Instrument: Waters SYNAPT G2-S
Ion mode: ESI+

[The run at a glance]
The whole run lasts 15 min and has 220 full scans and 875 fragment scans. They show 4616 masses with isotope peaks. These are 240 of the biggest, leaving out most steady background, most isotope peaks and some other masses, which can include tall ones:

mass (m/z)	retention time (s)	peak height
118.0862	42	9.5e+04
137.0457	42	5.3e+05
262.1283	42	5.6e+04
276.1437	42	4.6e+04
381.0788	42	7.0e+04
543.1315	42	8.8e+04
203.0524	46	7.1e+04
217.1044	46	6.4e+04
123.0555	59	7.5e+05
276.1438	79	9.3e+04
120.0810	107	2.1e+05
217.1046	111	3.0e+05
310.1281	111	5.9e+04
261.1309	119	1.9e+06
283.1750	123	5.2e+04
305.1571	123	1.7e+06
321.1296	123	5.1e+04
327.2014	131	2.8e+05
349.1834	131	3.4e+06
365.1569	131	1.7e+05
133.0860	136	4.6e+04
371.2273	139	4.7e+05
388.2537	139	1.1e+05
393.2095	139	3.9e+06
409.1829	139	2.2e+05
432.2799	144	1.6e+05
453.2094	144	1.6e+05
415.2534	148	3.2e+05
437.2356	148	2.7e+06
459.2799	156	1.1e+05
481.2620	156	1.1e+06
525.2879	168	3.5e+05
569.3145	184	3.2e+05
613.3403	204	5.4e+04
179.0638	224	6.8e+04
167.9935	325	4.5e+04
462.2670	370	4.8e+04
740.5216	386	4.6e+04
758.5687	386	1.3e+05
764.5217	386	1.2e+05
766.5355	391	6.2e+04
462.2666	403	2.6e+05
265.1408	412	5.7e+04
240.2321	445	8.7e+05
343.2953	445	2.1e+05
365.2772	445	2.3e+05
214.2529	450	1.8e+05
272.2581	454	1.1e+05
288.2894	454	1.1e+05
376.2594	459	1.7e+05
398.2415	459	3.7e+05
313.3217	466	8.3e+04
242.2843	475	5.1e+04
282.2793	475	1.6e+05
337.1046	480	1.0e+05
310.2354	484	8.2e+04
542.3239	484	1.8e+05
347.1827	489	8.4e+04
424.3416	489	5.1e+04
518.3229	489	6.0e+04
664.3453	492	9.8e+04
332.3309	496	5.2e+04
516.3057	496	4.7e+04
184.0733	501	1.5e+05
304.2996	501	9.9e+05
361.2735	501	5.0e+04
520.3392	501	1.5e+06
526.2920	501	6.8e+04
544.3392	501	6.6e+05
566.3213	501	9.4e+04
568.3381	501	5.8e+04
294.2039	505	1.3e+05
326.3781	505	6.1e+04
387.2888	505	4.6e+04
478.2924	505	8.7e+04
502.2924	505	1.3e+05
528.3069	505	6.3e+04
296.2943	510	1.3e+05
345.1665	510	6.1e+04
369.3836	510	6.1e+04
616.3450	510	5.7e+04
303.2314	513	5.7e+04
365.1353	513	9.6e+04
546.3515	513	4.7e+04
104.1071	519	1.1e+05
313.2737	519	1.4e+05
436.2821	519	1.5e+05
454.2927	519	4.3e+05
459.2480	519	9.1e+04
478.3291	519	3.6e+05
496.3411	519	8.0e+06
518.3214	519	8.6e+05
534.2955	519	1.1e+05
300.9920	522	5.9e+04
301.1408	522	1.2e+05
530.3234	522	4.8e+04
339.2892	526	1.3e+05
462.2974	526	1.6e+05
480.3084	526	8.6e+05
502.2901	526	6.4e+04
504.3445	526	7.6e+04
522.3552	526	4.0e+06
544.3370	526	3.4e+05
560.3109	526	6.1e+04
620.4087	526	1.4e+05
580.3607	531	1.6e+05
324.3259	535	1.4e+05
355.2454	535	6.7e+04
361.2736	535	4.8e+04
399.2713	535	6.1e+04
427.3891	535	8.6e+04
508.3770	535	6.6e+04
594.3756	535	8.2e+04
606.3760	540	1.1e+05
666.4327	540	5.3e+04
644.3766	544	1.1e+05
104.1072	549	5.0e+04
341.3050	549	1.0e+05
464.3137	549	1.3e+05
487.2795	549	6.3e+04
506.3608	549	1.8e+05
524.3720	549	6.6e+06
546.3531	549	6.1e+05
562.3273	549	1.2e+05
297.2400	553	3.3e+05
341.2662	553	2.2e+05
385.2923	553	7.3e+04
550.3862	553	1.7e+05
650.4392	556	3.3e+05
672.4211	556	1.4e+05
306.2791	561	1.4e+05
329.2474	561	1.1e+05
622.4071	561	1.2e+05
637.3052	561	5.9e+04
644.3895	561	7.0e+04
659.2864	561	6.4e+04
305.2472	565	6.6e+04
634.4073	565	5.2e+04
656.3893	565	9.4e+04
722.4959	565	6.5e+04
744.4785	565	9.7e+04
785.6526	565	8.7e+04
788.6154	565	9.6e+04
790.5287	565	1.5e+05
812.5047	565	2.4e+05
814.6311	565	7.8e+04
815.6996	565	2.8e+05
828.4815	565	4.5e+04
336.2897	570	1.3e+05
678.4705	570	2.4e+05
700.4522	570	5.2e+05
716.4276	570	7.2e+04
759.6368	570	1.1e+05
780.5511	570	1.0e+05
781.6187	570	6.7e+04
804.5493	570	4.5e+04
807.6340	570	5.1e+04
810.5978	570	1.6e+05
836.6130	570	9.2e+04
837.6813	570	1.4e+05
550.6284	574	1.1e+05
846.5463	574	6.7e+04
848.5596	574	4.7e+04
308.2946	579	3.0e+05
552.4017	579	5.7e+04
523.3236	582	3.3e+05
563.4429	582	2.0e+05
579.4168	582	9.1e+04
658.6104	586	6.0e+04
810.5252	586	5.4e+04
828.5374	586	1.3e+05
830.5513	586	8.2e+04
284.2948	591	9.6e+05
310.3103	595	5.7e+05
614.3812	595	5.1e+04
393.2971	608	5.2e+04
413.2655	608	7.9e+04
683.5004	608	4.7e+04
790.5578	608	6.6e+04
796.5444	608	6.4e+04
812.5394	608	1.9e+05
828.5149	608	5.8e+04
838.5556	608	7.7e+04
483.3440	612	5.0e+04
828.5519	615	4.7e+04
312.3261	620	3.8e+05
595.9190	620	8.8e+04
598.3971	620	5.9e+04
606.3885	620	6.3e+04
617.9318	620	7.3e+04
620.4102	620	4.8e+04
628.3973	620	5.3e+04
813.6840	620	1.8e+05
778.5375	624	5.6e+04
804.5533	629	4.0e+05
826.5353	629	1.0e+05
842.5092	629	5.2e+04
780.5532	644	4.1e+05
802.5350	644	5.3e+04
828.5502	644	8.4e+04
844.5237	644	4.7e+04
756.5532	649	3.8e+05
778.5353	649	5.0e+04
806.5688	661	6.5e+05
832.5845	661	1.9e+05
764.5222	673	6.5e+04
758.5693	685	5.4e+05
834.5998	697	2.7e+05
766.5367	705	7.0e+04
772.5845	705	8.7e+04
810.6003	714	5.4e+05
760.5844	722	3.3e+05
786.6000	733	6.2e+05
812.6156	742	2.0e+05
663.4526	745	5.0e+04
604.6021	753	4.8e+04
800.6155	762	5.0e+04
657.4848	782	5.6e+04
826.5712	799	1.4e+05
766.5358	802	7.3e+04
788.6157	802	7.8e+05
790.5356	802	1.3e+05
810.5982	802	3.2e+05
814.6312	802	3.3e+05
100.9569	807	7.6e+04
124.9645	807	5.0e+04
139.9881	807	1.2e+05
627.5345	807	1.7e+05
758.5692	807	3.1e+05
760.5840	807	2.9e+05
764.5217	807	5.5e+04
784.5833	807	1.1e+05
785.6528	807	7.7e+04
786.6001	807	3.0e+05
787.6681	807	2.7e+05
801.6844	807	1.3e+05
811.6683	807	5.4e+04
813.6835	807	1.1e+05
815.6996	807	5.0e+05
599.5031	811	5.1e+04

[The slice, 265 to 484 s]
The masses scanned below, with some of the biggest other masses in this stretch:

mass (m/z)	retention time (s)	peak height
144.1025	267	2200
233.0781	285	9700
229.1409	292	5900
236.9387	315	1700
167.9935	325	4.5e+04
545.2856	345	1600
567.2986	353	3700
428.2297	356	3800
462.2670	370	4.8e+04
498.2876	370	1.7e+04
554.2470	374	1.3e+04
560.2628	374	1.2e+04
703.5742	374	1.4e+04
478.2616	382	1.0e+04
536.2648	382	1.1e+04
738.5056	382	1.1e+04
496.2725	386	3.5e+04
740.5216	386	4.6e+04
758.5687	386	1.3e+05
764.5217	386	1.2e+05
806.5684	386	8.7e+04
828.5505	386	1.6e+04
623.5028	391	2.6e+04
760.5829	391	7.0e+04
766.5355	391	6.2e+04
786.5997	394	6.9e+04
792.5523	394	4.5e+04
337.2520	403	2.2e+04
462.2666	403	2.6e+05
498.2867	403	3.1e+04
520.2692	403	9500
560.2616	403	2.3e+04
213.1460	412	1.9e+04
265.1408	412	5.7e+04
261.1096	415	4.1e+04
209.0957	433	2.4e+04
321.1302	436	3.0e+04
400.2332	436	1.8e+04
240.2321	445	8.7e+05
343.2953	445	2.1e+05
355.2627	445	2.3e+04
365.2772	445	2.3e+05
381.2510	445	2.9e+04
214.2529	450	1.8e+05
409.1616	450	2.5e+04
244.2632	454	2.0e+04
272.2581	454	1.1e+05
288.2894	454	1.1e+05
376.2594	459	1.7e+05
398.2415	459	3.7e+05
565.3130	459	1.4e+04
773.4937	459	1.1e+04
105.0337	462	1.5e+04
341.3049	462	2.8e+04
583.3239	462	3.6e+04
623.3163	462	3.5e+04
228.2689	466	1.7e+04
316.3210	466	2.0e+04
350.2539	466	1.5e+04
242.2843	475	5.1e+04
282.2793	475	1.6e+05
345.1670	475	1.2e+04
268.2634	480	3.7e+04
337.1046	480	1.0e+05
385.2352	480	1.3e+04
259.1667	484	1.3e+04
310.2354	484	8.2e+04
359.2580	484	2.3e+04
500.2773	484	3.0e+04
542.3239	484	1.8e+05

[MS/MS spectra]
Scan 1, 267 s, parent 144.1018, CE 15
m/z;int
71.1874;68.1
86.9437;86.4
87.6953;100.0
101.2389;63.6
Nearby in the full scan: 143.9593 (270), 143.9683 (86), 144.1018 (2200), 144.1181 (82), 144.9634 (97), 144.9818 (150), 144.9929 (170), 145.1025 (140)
Best ion formula, uncertain: C7H14NO2+. A better scan would help confirm this. Some main peaks are unassigned, so the spectrum may be mixed.

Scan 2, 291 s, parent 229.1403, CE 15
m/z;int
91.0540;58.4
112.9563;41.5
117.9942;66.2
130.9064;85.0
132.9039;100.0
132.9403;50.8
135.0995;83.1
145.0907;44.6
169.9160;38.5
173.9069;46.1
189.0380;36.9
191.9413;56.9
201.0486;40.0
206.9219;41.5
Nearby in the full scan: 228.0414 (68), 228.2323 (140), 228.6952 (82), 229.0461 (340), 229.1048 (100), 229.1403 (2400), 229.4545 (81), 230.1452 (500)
No formula scored well. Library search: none.

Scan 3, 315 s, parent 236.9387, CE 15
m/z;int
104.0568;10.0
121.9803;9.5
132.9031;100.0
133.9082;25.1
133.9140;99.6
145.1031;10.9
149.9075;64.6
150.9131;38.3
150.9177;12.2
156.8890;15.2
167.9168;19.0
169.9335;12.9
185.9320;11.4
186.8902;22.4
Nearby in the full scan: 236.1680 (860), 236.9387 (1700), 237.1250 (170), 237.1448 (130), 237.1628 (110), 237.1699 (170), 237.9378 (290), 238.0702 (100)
Likely inorganic or metal-containing ion. The spectrum may be mixed.

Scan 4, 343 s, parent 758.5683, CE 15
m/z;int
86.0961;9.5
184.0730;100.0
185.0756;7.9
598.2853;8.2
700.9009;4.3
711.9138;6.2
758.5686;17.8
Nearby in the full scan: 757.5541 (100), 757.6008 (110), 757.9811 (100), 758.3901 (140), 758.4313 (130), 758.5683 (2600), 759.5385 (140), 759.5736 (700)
Fragments are those of a phosphatidylcholine. Mass fits PC 34:2, C42H80NO8P, as [M+H]+.
Annotated peaks:
  758.5686 precursor
  86.0961 C5H12N+

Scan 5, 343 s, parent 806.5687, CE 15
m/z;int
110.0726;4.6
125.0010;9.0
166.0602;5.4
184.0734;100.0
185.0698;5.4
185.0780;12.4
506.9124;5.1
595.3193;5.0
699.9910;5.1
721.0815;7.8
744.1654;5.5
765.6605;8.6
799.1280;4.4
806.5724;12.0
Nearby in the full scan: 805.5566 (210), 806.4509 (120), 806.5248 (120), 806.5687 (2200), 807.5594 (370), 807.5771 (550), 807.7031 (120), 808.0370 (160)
PC 38:6, C46H80NO8P, [M+H]+; phosphatidylcholine by its class-specific fragments.

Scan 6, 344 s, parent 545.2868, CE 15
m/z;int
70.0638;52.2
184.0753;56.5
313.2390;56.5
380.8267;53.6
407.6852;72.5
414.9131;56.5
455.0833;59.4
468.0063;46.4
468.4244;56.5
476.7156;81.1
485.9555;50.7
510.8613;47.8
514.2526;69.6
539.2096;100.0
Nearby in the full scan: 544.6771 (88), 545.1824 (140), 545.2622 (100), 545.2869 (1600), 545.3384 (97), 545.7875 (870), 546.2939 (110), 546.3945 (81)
No formula scored well. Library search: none. The spectrum may be mixed.

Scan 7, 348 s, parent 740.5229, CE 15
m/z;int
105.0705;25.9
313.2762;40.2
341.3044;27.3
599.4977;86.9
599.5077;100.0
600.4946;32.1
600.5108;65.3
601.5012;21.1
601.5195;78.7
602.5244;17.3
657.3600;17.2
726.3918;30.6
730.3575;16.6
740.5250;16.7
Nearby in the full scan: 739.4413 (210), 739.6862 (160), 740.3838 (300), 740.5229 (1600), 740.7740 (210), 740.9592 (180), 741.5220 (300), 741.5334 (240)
Best ion formula, uncertain: C41H75NO8P+. The spectrum may be mixed.

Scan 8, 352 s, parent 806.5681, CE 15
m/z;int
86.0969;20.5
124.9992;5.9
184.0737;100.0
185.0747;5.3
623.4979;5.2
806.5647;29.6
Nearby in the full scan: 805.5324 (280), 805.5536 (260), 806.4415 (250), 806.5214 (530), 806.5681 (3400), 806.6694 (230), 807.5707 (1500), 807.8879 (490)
Lipid: PC 38:6 (C46H80NO8P, [M+H]+).
Annotated peaks:
  806.5647 precursor
  124.9992 C2H6O4P+
  86.0969 C5H12N+

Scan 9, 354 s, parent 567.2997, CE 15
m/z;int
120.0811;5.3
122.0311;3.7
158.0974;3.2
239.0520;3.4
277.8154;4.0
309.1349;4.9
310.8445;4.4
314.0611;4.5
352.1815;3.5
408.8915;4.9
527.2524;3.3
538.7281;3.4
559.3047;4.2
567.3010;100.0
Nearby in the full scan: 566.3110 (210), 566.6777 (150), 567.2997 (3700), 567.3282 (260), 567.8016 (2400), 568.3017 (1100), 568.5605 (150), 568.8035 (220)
Likely multiply charged ion. Another ion of the same compound would help confirm this. The spectrum may be mixed.

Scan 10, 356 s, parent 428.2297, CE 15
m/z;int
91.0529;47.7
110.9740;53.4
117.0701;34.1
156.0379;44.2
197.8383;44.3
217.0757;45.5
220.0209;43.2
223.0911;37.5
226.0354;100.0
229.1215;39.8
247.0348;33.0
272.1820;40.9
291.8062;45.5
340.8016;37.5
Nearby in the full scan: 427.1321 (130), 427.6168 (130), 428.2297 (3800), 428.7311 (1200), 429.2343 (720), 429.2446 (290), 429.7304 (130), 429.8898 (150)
No formula scored well. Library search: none.

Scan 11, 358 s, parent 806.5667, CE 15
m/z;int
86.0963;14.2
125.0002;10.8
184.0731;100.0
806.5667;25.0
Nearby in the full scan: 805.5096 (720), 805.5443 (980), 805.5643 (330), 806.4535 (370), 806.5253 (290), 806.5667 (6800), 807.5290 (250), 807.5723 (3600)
phosphatidylcholine; PC 38:6; C46H80NO8P; [M+H]+.
Annotated peaks:
  806.5667 precursor
  125.0002 C2H6O4P+
  86.0963 C5H12N+

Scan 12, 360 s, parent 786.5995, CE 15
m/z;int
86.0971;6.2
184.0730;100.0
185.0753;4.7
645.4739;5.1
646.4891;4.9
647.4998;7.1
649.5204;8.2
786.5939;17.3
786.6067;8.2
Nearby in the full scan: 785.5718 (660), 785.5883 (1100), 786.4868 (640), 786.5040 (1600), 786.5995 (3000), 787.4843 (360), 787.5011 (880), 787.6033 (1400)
Composition C44H85NO8P+; not identified further. Likely class: Glycerophospholipids. A better scan would help confirm this. The spectrum may be mixed.
Annotated peaks:
  786.6067 precursor
  786.5939 precursor
  649.5204 C43H69O4+
  647.4998 C36H72O7P+
  86.0971 C5H12N+

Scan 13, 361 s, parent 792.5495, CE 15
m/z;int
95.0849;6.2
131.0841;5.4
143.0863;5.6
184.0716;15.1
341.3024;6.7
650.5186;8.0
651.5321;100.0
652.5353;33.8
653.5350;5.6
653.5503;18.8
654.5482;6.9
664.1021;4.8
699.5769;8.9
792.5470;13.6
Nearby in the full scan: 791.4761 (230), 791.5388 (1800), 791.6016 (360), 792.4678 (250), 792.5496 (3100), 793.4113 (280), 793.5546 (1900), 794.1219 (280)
Best ion formula, uncertain: C43H80NNaO8P+. The spectrum may be mixed.
Annotated peaks:
  792.5470 precursor
  651.5321 C41H72NaO4+
  143.0863 C11H11+
  95.0849 C7H11+

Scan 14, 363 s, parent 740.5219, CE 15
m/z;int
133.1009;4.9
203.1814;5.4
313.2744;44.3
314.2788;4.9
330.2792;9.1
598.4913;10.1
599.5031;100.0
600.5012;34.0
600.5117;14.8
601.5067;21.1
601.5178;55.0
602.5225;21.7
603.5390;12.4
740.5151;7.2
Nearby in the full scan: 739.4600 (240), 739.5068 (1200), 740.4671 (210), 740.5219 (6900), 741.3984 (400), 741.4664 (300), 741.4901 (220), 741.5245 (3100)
Fragments are those of a phosphatidylethanolamine. Mass fits PE 36:4, C41H74NO8P, as [M+H]+.
Annotated peaks:
  740.5151 precursor
  601.5178 C39H69O4+
  601.5067 C38H67NO4+•
  600.5117 C35H71NO4P+
  599.5031 C39H67O4+
  330.2792 C22H36NO+
  313.2744 C19H37O3+
  133.1009 C10H13+

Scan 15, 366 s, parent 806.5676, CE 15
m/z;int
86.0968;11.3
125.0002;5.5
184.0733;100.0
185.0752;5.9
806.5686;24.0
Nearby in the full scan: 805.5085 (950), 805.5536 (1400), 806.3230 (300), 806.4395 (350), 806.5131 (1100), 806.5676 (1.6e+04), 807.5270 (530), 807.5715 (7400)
[M+H]+ of PC 38:6, C46H80NO8P (rule-based lipid annotation).
Annotated peaks:
  806.5686 precursor
  125.0002 C2H6O4P+
  86.0968 C5H12N+

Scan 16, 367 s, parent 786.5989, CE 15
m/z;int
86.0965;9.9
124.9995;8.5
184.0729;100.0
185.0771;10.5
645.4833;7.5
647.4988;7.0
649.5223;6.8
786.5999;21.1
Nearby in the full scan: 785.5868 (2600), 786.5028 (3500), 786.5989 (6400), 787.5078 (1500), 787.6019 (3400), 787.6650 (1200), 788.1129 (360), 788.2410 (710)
Composition C44H85NO8P+; not identified further. Likely class: Glycerophospholipids.
Annotated peaks:
  786.5999 precursor
  124.9995 C2H6O4P+
  86.0965 C5H12N+

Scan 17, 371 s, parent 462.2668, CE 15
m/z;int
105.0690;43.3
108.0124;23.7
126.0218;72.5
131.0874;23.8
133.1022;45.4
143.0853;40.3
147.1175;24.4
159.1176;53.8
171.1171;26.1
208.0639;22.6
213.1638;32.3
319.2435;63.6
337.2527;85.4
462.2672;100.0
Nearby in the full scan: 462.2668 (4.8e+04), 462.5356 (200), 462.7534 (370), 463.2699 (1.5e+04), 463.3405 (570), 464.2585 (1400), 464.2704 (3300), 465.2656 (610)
No formula scored well. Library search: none.

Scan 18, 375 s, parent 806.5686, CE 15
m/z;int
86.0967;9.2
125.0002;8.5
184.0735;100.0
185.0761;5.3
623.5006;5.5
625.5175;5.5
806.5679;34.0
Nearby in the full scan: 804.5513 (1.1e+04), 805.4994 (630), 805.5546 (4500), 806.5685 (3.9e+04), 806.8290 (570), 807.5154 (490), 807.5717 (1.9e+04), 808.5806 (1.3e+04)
PC 38:6, C46H80NO8P, [M+H]+; phosphatidylcholine by its class-specific fragments.
Annotated peaks:
  806.5679 precursor
  623.5006 C34H72O7P+
  125.0002 C2H6O4P+
  86.0967 C5H12N+

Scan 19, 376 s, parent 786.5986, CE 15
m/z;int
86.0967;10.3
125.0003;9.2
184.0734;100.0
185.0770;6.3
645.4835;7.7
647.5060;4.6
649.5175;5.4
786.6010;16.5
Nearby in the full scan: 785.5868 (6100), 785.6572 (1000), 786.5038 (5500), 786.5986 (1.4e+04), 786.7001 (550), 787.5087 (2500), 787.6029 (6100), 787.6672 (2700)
phosphatidylcholine; PC 36:2; C44H84NO8P; [M+H]+.
Annotated peaks:
  786.6010 precursor
  125.0003 C2H6O4P+
  86.0967 C5H12N+

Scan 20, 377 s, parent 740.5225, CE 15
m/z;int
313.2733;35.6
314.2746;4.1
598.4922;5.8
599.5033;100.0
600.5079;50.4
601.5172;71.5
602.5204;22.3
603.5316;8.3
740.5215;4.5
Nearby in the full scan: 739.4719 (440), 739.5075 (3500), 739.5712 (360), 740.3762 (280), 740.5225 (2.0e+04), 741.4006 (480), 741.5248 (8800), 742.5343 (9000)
phosphatidylethanolamine; PE 36:4; C41H74NO8P; [M+H]+. Sum composition; the individual chains are not resolved.
Annotated peaks:
  740.5215 precursor
  599.5033 C39H67O4+
  313.2733 C19H37O3+

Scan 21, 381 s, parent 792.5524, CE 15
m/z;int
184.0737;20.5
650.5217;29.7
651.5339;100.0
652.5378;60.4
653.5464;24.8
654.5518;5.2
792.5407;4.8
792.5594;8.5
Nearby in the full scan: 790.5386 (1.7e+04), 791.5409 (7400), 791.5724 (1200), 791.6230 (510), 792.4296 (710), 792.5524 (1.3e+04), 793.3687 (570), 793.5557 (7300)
Composition C45H79NO8P+; not identified further.

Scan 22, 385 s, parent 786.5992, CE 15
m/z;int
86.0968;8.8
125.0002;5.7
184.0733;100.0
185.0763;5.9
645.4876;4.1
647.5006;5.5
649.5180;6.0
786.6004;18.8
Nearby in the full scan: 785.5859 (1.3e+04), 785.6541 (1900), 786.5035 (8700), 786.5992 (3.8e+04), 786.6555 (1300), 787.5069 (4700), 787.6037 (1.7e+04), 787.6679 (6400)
Level 3: PC 36:2 | C44H84NO8P | [M+H]+.
Annotated peaks:
  786.6004 precursor
  647.5006 C36H72O7P+
  645.4876 C36H70O7P+
  125.0002 C2H6O4P+
  86.0968 C5H12N+

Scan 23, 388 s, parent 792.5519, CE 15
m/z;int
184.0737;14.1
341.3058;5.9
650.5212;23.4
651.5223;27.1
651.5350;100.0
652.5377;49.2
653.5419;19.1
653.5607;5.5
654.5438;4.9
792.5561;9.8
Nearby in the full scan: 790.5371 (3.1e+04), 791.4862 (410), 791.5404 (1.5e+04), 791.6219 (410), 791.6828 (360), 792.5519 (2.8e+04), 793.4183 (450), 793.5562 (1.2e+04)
Composition C45H79NO8P+; not identified further. Likely class: Glycerophospholipids.
Annotated peaks:
  792.5561 precursor
  651.5350 C43H71O4+
  651.5223 C42H69NO4+•
  341.3058 C21H41O3+

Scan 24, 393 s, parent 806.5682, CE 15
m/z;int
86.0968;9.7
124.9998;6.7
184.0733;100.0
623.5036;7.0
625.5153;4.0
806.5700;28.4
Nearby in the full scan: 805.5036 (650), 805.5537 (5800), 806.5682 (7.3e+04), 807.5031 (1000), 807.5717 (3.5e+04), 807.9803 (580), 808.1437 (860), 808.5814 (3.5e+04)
PC 38:6, C46H80NO8P, [M+H]+; phosphatidylcholine by its class-specific fragments.
Annotated peaks:
  806.5700 precursor
  625.5153 C34H74O7P+
  623.5036 C41H67O4+
  124.9998 C2H6O4P+
  86.0968 C5H12N+

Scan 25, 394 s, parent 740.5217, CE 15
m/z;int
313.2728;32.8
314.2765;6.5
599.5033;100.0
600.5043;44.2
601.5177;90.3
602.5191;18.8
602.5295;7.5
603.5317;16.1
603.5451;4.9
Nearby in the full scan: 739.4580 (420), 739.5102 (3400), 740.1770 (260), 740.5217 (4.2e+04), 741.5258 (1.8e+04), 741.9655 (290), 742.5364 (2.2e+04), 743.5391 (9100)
Fragments are those of a phosphatidylethanolamine. Mass fits PE 36:4, C41H74NO8P, as [M+H]+.
Annotated peaks:
  601.5177 C39H69O4+
  599.5033 C39H67O4+

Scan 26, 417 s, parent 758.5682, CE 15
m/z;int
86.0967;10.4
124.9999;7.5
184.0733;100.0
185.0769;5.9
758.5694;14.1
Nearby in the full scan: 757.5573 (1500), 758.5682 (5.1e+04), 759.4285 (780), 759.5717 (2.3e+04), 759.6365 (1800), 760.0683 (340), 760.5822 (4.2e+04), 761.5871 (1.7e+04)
[M+H]+ of PC 34:2, C42H80NO8P.
Annotated peaks:
  758.5694 precursor
  124.9999 C2H6O4P+
  86.0967 C5H12N+

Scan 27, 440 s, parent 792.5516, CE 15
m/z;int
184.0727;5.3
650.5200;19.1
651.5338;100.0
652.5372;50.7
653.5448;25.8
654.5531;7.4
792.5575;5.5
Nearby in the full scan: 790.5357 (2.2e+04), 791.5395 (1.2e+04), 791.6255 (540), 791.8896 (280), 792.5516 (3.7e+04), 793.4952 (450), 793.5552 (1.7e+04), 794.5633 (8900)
Composition C45H79NO8P+; not identified further.

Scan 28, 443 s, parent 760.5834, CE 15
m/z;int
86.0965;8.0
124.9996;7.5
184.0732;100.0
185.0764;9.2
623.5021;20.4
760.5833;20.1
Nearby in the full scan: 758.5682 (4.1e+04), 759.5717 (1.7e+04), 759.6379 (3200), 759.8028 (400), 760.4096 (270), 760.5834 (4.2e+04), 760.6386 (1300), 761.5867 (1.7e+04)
Fragments are those of a phosphatidylcholine. Mass fits PC 34:1, C42H82NO8P, as [M+H]+.
Annotated peaks:
  760.5833 precursor
  124.9996 C2H6O4P+
  86.0965 C5H12N+

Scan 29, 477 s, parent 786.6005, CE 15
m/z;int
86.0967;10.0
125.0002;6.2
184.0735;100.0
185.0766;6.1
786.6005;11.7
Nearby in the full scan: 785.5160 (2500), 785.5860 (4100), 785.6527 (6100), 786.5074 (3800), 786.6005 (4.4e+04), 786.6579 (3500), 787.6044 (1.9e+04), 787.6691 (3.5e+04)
[M+H]+ of PC 36:2, C44H84NO8P (rule-based lipid annotation). Only the total of carbons and double bonds is known.
Annotated peaks:
  786.6005 precursor
  125.0002 C2H6O4P+
  86.0967 C5H12N+

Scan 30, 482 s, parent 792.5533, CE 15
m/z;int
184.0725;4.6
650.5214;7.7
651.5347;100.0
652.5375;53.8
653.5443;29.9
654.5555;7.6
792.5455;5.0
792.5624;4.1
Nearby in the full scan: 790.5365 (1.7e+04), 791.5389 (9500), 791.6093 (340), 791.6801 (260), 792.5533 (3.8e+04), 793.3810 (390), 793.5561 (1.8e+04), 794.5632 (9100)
Lipid: PE 40:6 (C45H78NO8P, [M+H]+).
Annotated peaks:
  792.5624 precursor
  792.5455 precursor
  651.5347 C43H71O4+

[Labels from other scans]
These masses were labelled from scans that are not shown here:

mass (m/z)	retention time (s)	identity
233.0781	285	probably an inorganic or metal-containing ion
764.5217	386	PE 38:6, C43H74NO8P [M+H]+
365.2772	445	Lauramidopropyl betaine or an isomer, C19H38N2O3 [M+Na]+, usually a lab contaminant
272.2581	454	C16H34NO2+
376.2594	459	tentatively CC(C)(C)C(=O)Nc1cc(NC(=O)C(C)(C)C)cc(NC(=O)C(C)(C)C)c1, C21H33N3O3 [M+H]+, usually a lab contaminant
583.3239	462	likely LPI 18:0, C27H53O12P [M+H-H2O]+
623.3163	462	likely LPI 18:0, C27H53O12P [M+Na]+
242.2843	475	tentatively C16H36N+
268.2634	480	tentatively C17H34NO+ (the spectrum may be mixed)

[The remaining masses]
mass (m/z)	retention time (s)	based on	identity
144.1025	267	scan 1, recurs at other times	tentatively C7H14NO2+ (the spectrum may be mixed) (perhaps background, or a peak's tail)
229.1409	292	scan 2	unknown
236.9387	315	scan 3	probably an inorganic or metal-containing ion
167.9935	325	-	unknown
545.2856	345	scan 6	unknown
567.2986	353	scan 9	probably a multiply charged ion
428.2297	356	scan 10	unknown
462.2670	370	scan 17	unknown
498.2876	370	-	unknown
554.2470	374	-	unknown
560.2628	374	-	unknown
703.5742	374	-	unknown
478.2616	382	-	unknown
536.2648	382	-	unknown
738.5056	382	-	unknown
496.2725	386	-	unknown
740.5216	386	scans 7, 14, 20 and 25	PE 36:4, C41H74NO8P [M+H]+
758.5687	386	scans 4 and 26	PC 34:2, C42H80NO8P [M+H]+
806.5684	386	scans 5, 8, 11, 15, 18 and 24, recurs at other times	PC 38:6, C46H80NO8P [M+H]+ (perhaps background, or a peak's tail)
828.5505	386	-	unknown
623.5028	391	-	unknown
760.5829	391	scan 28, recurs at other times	PC 34:1, C42H82NO8P [M+H]+ (perhaps background, or a peak's tail)
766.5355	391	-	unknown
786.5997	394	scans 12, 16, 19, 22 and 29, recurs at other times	PC 36:2, C44H84NO8P [M+H]+ (perhaps background, or a peak's tail)
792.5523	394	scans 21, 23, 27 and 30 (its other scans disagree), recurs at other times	PE 40:6, C45H78NO8P [M+H]+ (perhaps background, or a peak's tail)
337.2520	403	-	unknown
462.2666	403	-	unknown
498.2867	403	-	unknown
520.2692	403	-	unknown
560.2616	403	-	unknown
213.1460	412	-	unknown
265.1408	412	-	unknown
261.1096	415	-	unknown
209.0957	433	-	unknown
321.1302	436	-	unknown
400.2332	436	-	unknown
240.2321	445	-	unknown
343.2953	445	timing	probably [M+H]+ of the molecule that gives 365.2772 (Lauramidopropyl betaine or an isomer), usually a lab contaminant
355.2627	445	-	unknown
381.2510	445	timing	probably [M+K]+ of the molecule that gives 365.2772 (Lauramidopropyl betaine or an isomer), usually a lab contaminant
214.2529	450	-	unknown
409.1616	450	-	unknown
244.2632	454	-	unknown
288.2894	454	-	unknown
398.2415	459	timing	probably [M+Na]+ of the molecule that gives 376.2594 (C21H33N3O3), usually a lab contaminant
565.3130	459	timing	probably [M+H-2H2O]+ of the molecule that gives 583.3239 (likely LPI 18:0)
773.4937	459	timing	probably [2M+Na]+ of the molecule that gives 376.2594 (C21H33N3O3), usually a lab contaminant
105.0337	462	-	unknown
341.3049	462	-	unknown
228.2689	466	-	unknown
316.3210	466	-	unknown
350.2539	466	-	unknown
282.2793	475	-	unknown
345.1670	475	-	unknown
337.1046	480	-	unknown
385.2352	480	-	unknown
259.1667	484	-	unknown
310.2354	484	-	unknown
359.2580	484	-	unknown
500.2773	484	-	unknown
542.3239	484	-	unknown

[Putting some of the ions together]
- At 445 s, 3 masses probably come from one molecule, Lauramidopropyl betaine or an isomer (C19H38N2O3), usually a lab contaminant: 365.2772 [M+Na]+, 343.2953 [M+H]+ and 381.2510 [M+K]+.
- At 459 s, 3 masses probably come from one molecule, tentatively CC(C)(C)C(=O)Nc1cc(NC(=O)C(C)(C)C)cc(NC(=O)C(C)(C)C)c1 (C21H33N3O3), usually a lab contaminant: 376.2594 [M+H]+, 398.2415 [M+Na]+ and 773.4937 [2M+Na]+.
- At 462 s, 2 masses probably come from one molecule, likely LPI 18:0 (C27H53O12P): 583.3239 [M+H-H2O]+ and 565.3130 [M+H-2H2O]+.